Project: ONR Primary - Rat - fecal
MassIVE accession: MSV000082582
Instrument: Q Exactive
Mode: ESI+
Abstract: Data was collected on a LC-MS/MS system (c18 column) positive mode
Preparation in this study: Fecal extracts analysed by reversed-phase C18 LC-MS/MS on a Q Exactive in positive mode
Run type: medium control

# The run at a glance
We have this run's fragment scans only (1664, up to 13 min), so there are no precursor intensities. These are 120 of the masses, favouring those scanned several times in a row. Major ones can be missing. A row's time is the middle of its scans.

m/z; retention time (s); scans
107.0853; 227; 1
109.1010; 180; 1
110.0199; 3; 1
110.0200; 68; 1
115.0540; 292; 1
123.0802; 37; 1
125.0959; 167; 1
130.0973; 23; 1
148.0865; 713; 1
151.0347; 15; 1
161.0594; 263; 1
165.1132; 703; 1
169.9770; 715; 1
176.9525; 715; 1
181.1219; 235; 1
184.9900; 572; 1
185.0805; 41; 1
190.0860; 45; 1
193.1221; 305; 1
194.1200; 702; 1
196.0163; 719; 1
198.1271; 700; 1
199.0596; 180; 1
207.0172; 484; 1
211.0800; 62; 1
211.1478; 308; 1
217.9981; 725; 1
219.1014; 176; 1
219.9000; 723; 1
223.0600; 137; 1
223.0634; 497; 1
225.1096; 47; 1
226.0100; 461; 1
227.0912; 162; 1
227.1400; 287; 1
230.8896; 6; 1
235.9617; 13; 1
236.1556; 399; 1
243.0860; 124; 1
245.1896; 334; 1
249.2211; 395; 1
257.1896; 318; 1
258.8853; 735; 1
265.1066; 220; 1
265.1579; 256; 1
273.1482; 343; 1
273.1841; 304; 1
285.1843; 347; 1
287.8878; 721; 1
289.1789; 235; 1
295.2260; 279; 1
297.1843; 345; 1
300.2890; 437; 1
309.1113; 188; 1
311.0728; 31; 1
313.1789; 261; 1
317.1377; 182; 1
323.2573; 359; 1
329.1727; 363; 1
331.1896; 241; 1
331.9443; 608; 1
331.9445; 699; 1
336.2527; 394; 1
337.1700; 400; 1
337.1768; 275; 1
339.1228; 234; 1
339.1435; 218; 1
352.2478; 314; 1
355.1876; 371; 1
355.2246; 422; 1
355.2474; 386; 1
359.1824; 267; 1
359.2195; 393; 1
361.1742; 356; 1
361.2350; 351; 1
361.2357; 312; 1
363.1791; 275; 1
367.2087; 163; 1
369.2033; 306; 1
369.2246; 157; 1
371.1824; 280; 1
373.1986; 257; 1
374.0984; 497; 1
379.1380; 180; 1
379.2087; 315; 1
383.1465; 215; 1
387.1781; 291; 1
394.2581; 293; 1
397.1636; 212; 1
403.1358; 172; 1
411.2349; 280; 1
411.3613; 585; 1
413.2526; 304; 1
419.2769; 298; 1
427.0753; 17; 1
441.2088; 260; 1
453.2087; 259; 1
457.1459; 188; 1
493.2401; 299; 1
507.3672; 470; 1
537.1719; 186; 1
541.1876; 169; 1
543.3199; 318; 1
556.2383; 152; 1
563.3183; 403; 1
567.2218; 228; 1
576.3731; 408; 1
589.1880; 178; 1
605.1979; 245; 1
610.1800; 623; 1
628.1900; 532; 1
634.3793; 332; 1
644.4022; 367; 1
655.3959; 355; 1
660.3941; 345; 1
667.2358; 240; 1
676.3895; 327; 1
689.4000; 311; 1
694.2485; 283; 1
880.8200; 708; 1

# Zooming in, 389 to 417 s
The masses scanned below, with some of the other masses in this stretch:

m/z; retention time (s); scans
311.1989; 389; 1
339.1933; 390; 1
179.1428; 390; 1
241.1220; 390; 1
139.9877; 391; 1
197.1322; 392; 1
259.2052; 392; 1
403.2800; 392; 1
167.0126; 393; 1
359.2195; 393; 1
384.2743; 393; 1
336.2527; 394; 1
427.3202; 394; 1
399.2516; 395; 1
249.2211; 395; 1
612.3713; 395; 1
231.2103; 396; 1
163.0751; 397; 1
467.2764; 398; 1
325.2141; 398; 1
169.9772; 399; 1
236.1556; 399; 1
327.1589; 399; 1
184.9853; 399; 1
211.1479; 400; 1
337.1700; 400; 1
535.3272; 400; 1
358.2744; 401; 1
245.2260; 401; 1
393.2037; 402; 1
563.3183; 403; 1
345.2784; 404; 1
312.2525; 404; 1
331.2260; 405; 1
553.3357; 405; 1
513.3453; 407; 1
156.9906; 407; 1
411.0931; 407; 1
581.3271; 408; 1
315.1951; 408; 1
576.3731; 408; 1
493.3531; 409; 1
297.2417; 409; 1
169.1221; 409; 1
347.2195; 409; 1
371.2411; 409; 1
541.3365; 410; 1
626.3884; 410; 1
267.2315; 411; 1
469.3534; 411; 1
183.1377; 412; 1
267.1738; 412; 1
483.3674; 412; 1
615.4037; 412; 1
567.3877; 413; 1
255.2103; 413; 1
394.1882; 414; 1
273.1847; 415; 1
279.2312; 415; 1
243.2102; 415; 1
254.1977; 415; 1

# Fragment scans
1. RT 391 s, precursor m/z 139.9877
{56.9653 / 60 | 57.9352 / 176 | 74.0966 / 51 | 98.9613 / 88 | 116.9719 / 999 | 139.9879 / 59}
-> Reads as inorganic or metal-containing ion.

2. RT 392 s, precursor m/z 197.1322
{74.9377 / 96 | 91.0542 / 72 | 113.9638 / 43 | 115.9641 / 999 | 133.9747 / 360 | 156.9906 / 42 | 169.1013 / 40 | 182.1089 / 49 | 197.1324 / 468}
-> Tentative composition C15H17+. The call may need more than this one scan. Much of the strong signal is not assigned to this ion.

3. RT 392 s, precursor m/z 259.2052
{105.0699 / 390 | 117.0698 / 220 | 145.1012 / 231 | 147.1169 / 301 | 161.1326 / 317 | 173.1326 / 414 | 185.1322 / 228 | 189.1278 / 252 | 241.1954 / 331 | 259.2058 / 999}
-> The ion is C18H27O+.
Assigned peaks: 105.0699 C8H9+ | 117.0698 C9H9+ | 145.1012 C11H13+ | 147.1169 C11H15+ | 161.1326 C12H17+ (C6H10O lost) | 173.1326 C13H17+ (C5H10O lost) | 185.1322 C14H17+ (C4H10O lost) | 189.1278 C13H17O+ (C5H10 lost) | 241.1954 C18H25+ (H2O lost) | 259.2058 C18H27O+ precursor

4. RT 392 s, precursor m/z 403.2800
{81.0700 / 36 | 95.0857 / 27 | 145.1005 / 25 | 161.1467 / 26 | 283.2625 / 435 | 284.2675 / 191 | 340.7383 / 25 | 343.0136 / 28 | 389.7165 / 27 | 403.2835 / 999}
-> Tentative composition C23H40NaO4+.
Assigned peaks: 81.0700 C6H9+ | 95.0857 C7H11+ | 145.1005 C11H13+ | 283.2625 C18H35O2+ | 403.2835 C23H40NaO4+ precursor

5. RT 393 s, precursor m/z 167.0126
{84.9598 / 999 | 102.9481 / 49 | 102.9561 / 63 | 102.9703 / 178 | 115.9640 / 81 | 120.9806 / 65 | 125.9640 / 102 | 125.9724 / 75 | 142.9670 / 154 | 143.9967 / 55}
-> Reads as inorganic or metal-containing ion.

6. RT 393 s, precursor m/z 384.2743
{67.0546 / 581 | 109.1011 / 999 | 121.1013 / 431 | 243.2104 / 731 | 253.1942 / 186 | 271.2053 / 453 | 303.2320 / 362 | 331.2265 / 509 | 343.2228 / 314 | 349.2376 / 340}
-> Likely formula C21H34O5 ([M+NH4]+, ion C21H38NO5+). Class: Prenol lipids.
Assigned peaks: 67.0546 C5H7+ | 109.1011 C8H13+ | 121.1013 C9H13+ | 243.2104 C18H27+ | 253.1942 C19H25+ | 271.2053 C19H27O+ | 303.2320 C20H31O2+ | 331.2265 C21H31O3+ (2 H2O + NH3 lost) | 349.2376 C21H33O4+ (H2O + NH3 lost)

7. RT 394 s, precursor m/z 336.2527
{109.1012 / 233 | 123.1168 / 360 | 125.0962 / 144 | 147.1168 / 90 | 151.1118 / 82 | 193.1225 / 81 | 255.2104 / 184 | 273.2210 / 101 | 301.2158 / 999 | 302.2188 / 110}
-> Likely formula C20H30O3 ([M+NH4]+, ion C20H34NO3+).
Assigned peaks: 109.1012 C8H13+ | 123.1168 C9H15+ | 125.0962 C8H13O+ | 147.1168 C11H15+ | 151.1118 C10H15O+ | 193.1225 C12H17O2+ | 255.2104 C19H27+ | 273.2210 C19H29O+ (CH5NO2 lost) | 301.2158 C20H29O2+ (H2O + NH3 lost)

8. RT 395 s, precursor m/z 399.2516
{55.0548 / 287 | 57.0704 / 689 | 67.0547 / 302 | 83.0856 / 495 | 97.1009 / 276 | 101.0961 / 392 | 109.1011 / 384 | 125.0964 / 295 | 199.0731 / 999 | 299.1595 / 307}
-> Tri(butoxyethyl)phosphate, CCCCOCCOP(=O)(OCCOCCCC)OCCOCCCC; C18H39O7P, [M+H]+. No standard was run.
Chance of each structure for C18H39O7P [M+H]+: Tri(butoxyethyl)phosphate, CCCCOCCOP(=O)(OCCOCCCC)OCCOCCCC (92%) | something else (8%)
Assigned peaks: 55.0548 C4H7+ | 57.0704 C4H9+ | 67.0547 C5H7+ | 83.0856 C6H11+ | 97.1009 C7H13+ | 101.0961 C6H13O+ | 109.1011 C8H13+ | 125.0964 C8H13O+ | 199.0731 C6H16O5P+

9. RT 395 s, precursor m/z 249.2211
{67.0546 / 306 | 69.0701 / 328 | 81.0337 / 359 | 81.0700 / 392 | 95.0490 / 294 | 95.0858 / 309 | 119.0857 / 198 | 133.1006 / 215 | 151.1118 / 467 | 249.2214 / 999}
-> The ion is C17H29O+.
Assigned peaks: 67.0546 C5H7+ | 69.0701 C5H9+ | 81.0337 C5H5O+ | 81.0700 C6H9+ | 95.0490 C6H7O+ | 95.0858 C7H11+ | 119.0857 C9H11+ | 133.1006 C10H13+ | 151.1118 C10H15O+ (C7H14 lost) | 249.2214 C17H29O+ precursor

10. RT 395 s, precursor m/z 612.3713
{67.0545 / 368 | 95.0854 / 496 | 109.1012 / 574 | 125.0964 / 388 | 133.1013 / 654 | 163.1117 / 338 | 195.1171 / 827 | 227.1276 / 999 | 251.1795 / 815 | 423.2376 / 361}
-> The ion is C32H54NO10+.
Assigned peaks: 67.0545 C5H7+ | 95.0854 C7H11+ | 109.1012 C8H13+ | 125.0964 C8H13O+ | 133.1013 C10H13+ | 163.1117 C11H15O+ | 195.1171 C15H15+ | 227.1276 C12H19O4+ | 251.1795 C19H23+ | 423.2376 C23H35O7+

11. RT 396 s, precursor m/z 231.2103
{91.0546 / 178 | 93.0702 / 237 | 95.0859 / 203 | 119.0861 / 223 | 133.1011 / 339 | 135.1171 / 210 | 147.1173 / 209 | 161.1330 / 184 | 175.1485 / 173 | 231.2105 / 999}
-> The ion is C17H27+.
Assigned peaks: 91.0546 C7H7+ | 93.0702 C7H9+ | 95.0859 C7H11+ | 119.0861 C9H11+ | 133.1011 C10H13+ (C7H14 lost) | 135.1171 C10H15+ (C7H12 lost) | 147.1173 C11H15+ (C6H12 lost) | 161.1330 C12H17+ (C5H10 lost) | 175.1485 C13H19+ (C4H8 lost) | 231.2105 C17H27+ precursor

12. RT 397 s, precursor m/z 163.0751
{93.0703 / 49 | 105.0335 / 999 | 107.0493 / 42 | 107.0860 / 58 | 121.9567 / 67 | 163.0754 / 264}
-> The ion is C10H11O2+.
Chance of each structure for C10H10O2 [M+H]+: Allyl benzoate, C=CCOC(=O)c1ccccc1 (21%) | Benzoylacetone, CC(=O)CC(=O)c1ccccc1 (10%) | cyclopropyl benzoate, O=C(OC1CC1)c1ccccc1 (6%) | something else (63%)
Assigned peaks: 93.0703 C7H9+ (C3H2O2 lost) | 105.0335 C7H5O+ (C3H6O lost) | 107.0493 C7H7O+ (C3H4O lost) | 107.0860 C8H11+ (C2O2 lost) | 163.0754 C10H11O2+ precursor

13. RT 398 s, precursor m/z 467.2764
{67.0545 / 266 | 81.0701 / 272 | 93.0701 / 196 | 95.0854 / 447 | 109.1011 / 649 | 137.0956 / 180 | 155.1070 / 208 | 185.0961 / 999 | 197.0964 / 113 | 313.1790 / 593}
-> Tentative composition C29H39O5+.
Assigned peaks: 67.0545 C5H7+ | 81.0701 C6H9+ | 93.0701 C7H9+ | 95.0854 C7H11+ | 109.1011 C8H13+ | 137.0956 C9H13O+ | 155.1070 C9H15O2+ | 185.0961 C13H13O+ | 197.0964 C14H13O+ | 313.1790 C20H25O3+

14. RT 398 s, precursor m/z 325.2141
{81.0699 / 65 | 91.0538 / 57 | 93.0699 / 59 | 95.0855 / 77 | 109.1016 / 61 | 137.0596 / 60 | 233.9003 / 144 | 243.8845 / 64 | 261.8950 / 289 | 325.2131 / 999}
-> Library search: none. No confident formula. By mass alone: 109.1016 C8H13+, 95.0855 C7H11+, 93.0699 C7H9+, 91.0538 C7H7+, 81.0699 C6H9+. Commonly read as 91.0538 (benzyl or tropylium), though other structures fit.

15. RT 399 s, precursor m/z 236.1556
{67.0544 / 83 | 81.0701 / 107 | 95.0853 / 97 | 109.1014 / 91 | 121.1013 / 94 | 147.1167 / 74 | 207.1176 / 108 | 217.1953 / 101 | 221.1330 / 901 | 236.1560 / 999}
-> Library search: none. No confident formula.

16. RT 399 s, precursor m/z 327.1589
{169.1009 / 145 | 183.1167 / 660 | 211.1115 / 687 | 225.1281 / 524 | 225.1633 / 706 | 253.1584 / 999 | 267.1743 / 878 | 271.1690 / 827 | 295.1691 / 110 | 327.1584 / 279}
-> The ion is C20H23O4+.
Assigned peaks: 169.1009 C13H13+ | 183.1167 C14H15+ | 211.1115 C15H15O+ | 225.1281 C16H17O+ | 225.1633 C17H21+ | 253.1584 C18H21O+ (C2H2O3 lost) | 271.1690 C18H23O2+ (C2O2 lost) | 327.1584 C20H23O4+ precursor

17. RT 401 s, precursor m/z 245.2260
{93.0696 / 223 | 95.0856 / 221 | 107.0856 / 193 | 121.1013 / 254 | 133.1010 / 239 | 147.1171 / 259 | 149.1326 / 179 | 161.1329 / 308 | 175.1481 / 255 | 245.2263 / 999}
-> The ion is C18H29+.
Assigned peaks: 93.0696 C7H9+ | 95.0856 C7H11+ | 107.0856 C8H11+ | 121.1013 C9H13+ | 133.1010 C10H13+ | 147.1171 C11H15+ (C7H14 lost) | 149.1326 C11H17+ (C7H12 lost) | 161.1329 C12H17+ (C6H12 lost) | 175.1481 C13H19+ (C5H10 lost) | 245.2263 C18H29+ precursor

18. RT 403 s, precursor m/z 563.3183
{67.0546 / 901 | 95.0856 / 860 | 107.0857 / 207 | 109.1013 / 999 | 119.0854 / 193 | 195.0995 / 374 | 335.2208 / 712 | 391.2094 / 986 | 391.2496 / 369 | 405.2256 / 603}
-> The ion is C29H48NaO9+. Another ion of the same compound would help confirm this.
Assigned peaks: 67.0546 C5H7+ | 95.0856 C7H11+ | 107.0857 C8H11+ | 109.1013 C8H13+ | 119.0854 C9H11+ | 195.0995 C9H16NaO3+ | 335.2208 C20H31O4+ | 391.2094 C20H32NaO6+ | 405.2256 C21H34NaO6+

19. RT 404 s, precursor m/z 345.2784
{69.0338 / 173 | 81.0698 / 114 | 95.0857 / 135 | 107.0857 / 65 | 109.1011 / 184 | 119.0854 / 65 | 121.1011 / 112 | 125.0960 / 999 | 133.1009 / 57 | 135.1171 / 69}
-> The ion is C23H37O2+.
Chance of each structure for C23H36O2 [M+H]+: 2,6,10,14-tetramethyl-18-oxononadeca-2,6,10,14-tetraenal, CC(=O)CCC=C(C)CCC=C(C)CCC=C(C)CCC=C(C)C=O (12%) | something else (88%)
Assigned peaks: 69.0338 C4H5O+ | 81.0698 C6H9+ | 95.0857 C7H11+ | 107.0857 C8H11+ | 109.1011 C8H13+ | 119.0854 C9H11+ | 121.1011 C9H13+ | 125.0960 C8H13O+ | 133.1009 C10H13+ | 135.1171 C10H15+

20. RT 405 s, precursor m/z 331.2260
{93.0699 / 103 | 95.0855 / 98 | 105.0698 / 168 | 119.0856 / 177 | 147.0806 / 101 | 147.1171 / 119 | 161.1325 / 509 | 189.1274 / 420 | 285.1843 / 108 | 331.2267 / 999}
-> The ion is C21H31O3+. Class: Prenol lipids.
Assigned peaks: 93.0699 C7H9+ | 95.0855 C7H11+ | 105.0698 C8H9+ | 119.0856 C9H11+ | 147.0806 C10H11O+ | 147.1171 C11H15+ | 161.1325 C12H17+ | 189.1274 C13H17O+ | 285.1843 C19H25O2+ (C2H6O lost) | 331.2267 C21H31O3+ precursor

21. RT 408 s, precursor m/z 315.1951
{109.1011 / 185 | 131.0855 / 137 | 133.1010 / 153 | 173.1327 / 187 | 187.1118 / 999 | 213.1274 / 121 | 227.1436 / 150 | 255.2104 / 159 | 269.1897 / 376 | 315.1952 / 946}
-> Level 3: C20H26O3 | [M+H]+ | 1,4a-dimethyl-9-oxo-7-propan-2-yl-3,4,10,10a-tetrahydro-2H-phenanthrene-1-carboxylic acid or isomer | CC(C)c1ccc2c(c1)C(=O)CC1C(C)(C(=O)O)CCCC21C.
Assigned peaks: 109.1011 C8H13+ | 131.0855 C10H11+ | 133.1010 C10H13+ | 173.1327 C13H17+ | 187.1118 C13H15O+ | 213.1274 C15H17O+ | 227.1436 C16H19O+ (C4H8O2 lost) | 269.1897 C19H25O+ (CH2O2 lost) | 315.1952 C20H27O3+ precursor

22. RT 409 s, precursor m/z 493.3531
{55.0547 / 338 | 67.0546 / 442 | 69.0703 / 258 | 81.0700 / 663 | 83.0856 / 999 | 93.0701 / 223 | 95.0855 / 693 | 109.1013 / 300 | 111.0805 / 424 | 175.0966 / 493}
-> The ion is C29H49O6+.
Assigned peaks: 55.0547 C4H7+ | 67.0546 C5H7+ | 69.0703 C5H9+ | 81.0700 C6H9+ | 83.0856 C6H11+ | 93.0701 C7H9+ | 95.0855 C7H11+ | 109.1013 C8H13+ | 111.0805 C7H11O+ | 175.0966 C8H15O4+

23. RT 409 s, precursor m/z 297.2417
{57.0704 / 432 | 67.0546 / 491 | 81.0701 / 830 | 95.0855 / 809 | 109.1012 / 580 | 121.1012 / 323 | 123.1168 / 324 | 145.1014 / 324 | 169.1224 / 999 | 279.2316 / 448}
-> The ion is C18H33O3+.
Assigned peaks: 57.0704 C4H9+ | 67.0546 C5H7+ | 81.0701 C6H9+ | 95.0855 C7H11+ | 109.1012 C8H13+ | 121.1012 C9H13+ | 123.1168 C9H15+ | 145.1014 C11H13+ | 169.1224 C10H17O2+ | 279.2316 C18H31O2+ (H2O lost)

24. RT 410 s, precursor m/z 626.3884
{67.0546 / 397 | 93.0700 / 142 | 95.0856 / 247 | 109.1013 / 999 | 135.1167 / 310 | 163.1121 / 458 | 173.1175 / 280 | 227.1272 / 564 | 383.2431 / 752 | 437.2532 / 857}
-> Likely formula C33H52O10 ([M+NH4]+, ion C33H56NO10+).
Assigned peaks: 67.0546 C5H7+ | 93.0700 C7H9+ | 95.0856 C7H11+ | 109.1013 C8H13+ | 135.1167 C10H15+ | 163.1121 C11H15O+ | 173.1175 C9H17O3+ | 227.1272 C12H19O4+ | 383.2431 C21H35O6+ | 437.2532 C24H37O7+

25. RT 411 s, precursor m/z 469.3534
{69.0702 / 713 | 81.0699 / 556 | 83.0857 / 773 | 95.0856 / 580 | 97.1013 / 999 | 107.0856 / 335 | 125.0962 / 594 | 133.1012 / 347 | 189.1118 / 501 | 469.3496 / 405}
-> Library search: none. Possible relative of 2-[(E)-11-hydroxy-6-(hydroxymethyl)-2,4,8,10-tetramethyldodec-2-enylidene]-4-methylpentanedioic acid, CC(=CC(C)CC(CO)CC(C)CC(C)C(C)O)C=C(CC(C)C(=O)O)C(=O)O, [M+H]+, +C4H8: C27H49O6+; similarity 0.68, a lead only. No confident formula. By mass alone: 133.1012 C10H13+, 125.0962 C8H13O+, 107.0856 C8H11+, 97.1013 C7H13+, 95.0856 C7H11+, 83.0857 C6H11+, 81.0699 C6H9+, 69.0702 C5H9+.

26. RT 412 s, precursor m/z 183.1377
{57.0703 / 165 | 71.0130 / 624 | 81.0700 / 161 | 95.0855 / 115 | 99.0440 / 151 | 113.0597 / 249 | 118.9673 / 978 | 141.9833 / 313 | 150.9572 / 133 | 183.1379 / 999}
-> Tentative composition C11H19O2+.
Chance of each structure for C11H18O2 [M+H]+: 2-hexyl-2,3-dihydropyran-4-one, CCCCCCC1CC(=O)C=CO1 (21%) | 4-hexyl-3-hydroxycyclopent-2-en-1-one, CCCCCCC1CC(=O)C=C1O (9%) | undec-1-ene-1,3-dione, CCCCCCCCC(=O)C=C=O (7%) | 2,2-dipropyl-3H-pyran-4-one, CCCC1(CCC)CC(=O)C=CO1 (3%) | something else (60%)
Assigned peaks: 57.0703 C4H9+ | 71.0130 C3H3O2+ | 81.0700 C6H9+ | 95.0855 C7H11+ (C4H8O2 lost) | 99.0440 C5H7O2+ (C6H12 lost) | 113.0597 C6H9O2+ (C5H10 lost) | 183.1379 C11H19O2+ precursor

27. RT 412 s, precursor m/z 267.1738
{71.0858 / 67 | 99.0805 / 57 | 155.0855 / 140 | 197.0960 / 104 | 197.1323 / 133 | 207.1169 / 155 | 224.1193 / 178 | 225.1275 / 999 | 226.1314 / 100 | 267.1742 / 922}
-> The ion is C19H23O+.
Assigned peaks: 71.0858 C5H11+ | 99.0805 C6H11O+ | 155.0855 C12H11+ | 197.0960 C14H13O+ (C5H10 lost) | 197.1323 C15H17+ (C4H6O lost) | 207.1169 C16H15+ (C3H8O lost) | 224.1193 C16H16O+• | 225.1275 C16H17O+ (C3H6 lost) | 267.1742 C19H23O+ precursor

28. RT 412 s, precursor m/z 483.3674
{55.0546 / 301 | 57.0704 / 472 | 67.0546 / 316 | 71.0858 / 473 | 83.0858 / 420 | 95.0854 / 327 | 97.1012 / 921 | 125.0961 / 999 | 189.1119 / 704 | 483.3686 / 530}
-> Level 4: C28H50O6 | [M+H]+.
Assigned peaks: 55.0546 C4H7+ | 57.0704 C4H9+ | 67.0546 C5H7+ | 71.0858 C5H11+ | 83.0858 C6H11+ | 95.0854 C7H11+ | 97.1012 C7H13+ | 125.0961 C8H13O+ | 189.1119 C9H17O4+ | 483.3686 C28H51O6+ precursor

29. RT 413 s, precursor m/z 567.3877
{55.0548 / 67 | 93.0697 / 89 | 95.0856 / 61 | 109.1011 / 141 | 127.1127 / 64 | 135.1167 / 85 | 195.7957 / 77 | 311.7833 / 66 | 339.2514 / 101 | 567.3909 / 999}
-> Tentative composition C32H55O8+.
Chance of each structure for C32H54O8 [M+H]+: C=CCCCCCCCC(=O)OCC(=O)OC(CC=CCCCCCCCC(=O)OCC(=O)O)CCCCCC (27%) | amphidinolide B6, C=C1C=C(C)C(C)CC(O)CC(=O)C(O)C(O)C(C)CC(C)OC(=O)C(C)C(O)CCCCC2OC2CC(C)C1 (7%) | something else (66%)
Assigned peaks: 55.0548 C4H7+ | 93.0697 C7H9+ | 95.0856 C7H11+ | 109.1011 C8H13+ | 127.1127 C8H15O+ | 135.1167 C10H15+ | 567.3909 C32H55O8+ precursor

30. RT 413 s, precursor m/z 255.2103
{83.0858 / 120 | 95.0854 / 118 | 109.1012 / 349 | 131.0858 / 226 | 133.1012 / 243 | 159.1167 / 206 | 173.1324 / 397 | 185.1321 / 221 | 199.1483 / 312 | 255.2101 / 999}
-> The ion is C19H27+.
Assigned peaks: 83.0858 C6H11+ | 95.0854 C7H11+ | 109.1012 C8H13+ | 131.0858 C10H11+ | 133.1012 C10H13+ | 159.1167 C12H15+ (C7H12 lost) | 173.1324 C13H17+ (C6H10 lost) | 185.1321 C14H17+ (C5H10 lost) | 199.1483 C15H19+ (C4H8 lost) | 255.2101 C19H27+ precursor

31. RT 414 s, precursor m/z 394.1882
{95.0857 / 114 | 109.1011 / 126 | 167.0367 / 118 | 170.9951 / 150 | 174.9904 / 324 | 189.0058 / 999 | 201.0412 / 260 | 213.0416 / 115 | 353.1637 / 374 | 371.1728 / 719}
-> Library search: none. No confident formula. By mass alone: 109.1011 C8H13+, 95.0857 C7H11+.

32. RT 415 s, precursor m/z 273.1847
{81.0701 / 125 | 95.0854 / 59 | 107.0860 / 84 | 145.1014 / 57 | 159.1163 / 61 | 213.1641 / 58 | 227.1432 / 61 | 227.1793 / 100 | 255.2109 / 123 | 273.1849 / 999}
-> The ion is C18H25O2+.
Assigned peaks: 81.0701 C6H9+ | 95.0854 C7H11+ | 107.0860 C8H11+ | 145.1014 C11H13+ | 159.1163 C12H15+ | 213.1641 C16H21+ (C2H4O2 lost) | 227.1432 C16H19O+ (C2H6O lost) | 227.1793 C17H23+ (CH2O2 lost) | 273.1849 C18H25O2+ precursor

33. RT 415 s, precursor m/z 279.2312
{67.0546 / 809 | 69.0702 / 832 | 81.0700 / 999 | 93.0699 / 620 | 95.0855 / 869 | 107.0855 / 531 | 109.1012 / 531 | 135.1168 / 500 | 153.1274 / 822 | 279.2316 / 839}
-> The ion is C18H31O2+. Class: Fatty Acyls.
Assigned peaks: 67.0546 C5H7+ | 69.0702 C5H9+ | 81.0700 C6H9+ | 93.0699 C7H9+ | 95.0855 C7H11+ | 107.0855 C8H11+ | 109.1012 C8H13+ | 135.1168 C10H15+ | 153.1274 C10H17O+ | 279.2316 C18H31O2+ precursor

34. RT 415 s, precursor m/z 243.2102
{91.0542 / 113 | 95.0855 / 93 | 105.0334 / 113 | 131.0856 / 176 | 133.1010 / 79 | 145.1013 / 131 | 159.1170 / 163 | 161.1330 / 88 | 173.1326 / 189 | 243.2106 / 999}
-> The ion is C18H27+.
Chance of each structure for C18H28O [M+H-H2O]+: CCC=CCC=CCC=CC=CC(O)CC=CCC (in silico) (4%) | CCC=CCC=CC=CC(O)CC=CCC=CCC (in silico) (3%) | CCC=CCC=CCC=CCC=CC=CC(O)CC (in silico) (3%) | something else (90%)
Assigned peaks: 91.0542 C7H7+ | 95.0855 C7H11+ | 131.0856 C10H11+ | 133.1010 C10H13+ | 145.1013 C11H13+ (C7H14 lost) | 159.1170 C12H15+ (C6H12 lost) | 161.1330 C12H17+ (C6H10 lost) | 173.1326 C13H17+ (C5H10 lost) | 243.2106 C18H27+ precursor

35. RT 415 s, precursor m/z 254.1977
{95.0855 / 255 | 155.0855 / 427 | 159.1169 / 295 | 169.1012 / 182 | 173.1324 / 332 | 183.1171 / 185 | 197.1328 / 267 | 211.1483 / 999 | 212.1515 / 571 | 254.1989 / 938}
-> The ion is C19H25+. The selected precursor is its M+1 isotope peak.

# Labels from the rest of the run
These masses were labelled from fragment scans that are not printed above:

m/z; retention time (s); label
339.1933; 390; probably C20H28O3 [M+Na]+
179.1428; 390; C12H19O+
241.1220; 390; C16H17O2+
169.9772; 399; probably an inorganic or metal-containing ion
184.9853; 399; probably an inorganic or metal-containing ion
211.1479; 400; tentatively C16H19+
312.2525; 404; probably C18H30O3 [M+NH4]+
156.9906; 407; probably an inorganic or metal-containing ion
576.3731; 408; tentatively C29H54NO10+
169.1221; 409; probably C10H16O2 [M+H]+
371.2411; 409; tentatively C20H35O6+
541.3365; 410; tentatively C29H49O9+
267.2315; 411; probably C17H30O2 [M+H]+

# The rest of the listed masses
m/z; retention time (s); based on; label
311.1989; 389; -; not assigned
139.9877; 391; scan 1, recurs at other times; probably an inorganic or metal-containing ion (perhaps background, or a peak's tail)
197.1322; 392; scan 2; tentatively C15H17+ (the spectrum may be mixed)
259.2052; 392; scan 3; C18H27O+
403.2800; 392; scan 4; tentatively C23H40NaO4+
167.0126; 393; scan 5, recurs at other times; probably an inorganic or metal-containing ion (perhaps background, or a peak's tail)
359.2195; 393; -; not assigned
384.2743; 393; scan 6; probably C21H34O5 [M+NH4]+
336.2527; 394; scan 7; probably C20H30O3 [M+NH4]+
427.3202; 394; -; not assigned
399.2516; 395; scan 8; Tri(butoxyethyl)phosphate, C18H39O7P [M+H]+, usually a lab contaminant
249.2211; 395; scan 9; C17H29O+
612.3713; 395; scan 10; C32H54NO10+
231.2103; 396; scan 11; C17H27+
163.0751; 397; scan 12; C10H11O2+
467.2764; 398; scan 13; tentatively C29H39O5+
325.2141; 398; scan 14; not assigned
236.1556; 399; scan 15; not assigned
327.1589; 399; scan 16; C20H23O4+
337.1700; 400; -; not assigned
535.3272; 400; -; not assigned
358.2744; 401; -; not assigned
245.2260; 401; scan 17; C18H29+
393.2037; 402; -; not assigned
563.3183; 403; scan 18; probably C29H48NaO9+
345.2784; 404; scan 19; C23H37O2+
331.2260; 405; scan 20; C21H31O3+
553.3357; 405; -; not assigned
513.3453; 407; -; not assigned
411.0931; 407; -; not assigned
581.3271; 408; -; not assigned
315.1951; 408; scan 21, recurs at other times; tentatively 1,4a-dimethyl-9-oxo-7-propan-2-yl-3,4,10,10a-tetrahydro-2H-phenanthrene-1-carboxylic acid or an isomer, C20H26O3 [M+H]+ (perhaps background, or a peak's tail)
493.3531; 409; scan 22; C29H49O6+
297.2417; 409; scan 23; C18H33O3+
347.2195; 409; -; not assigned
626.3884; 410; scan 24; probably C33H52O10 [M+NH4]+
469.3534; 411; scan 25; not assigned
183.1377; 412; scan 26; tentatively C11H19O2+
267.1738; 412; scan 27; C19H23O+
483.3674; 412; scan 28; probably C28H50O6 [M+H]+
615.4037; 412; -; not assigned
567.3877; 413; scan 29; tentatively C32H55O8+
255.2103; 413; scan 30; C19H27+
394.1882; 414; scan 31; not assigned
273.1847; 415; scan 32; C18H25O2+
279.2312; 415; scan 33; C18H31O2+
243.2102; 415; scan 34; C18H27+
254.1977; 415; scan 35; perhaps an isotope peak of C19H25+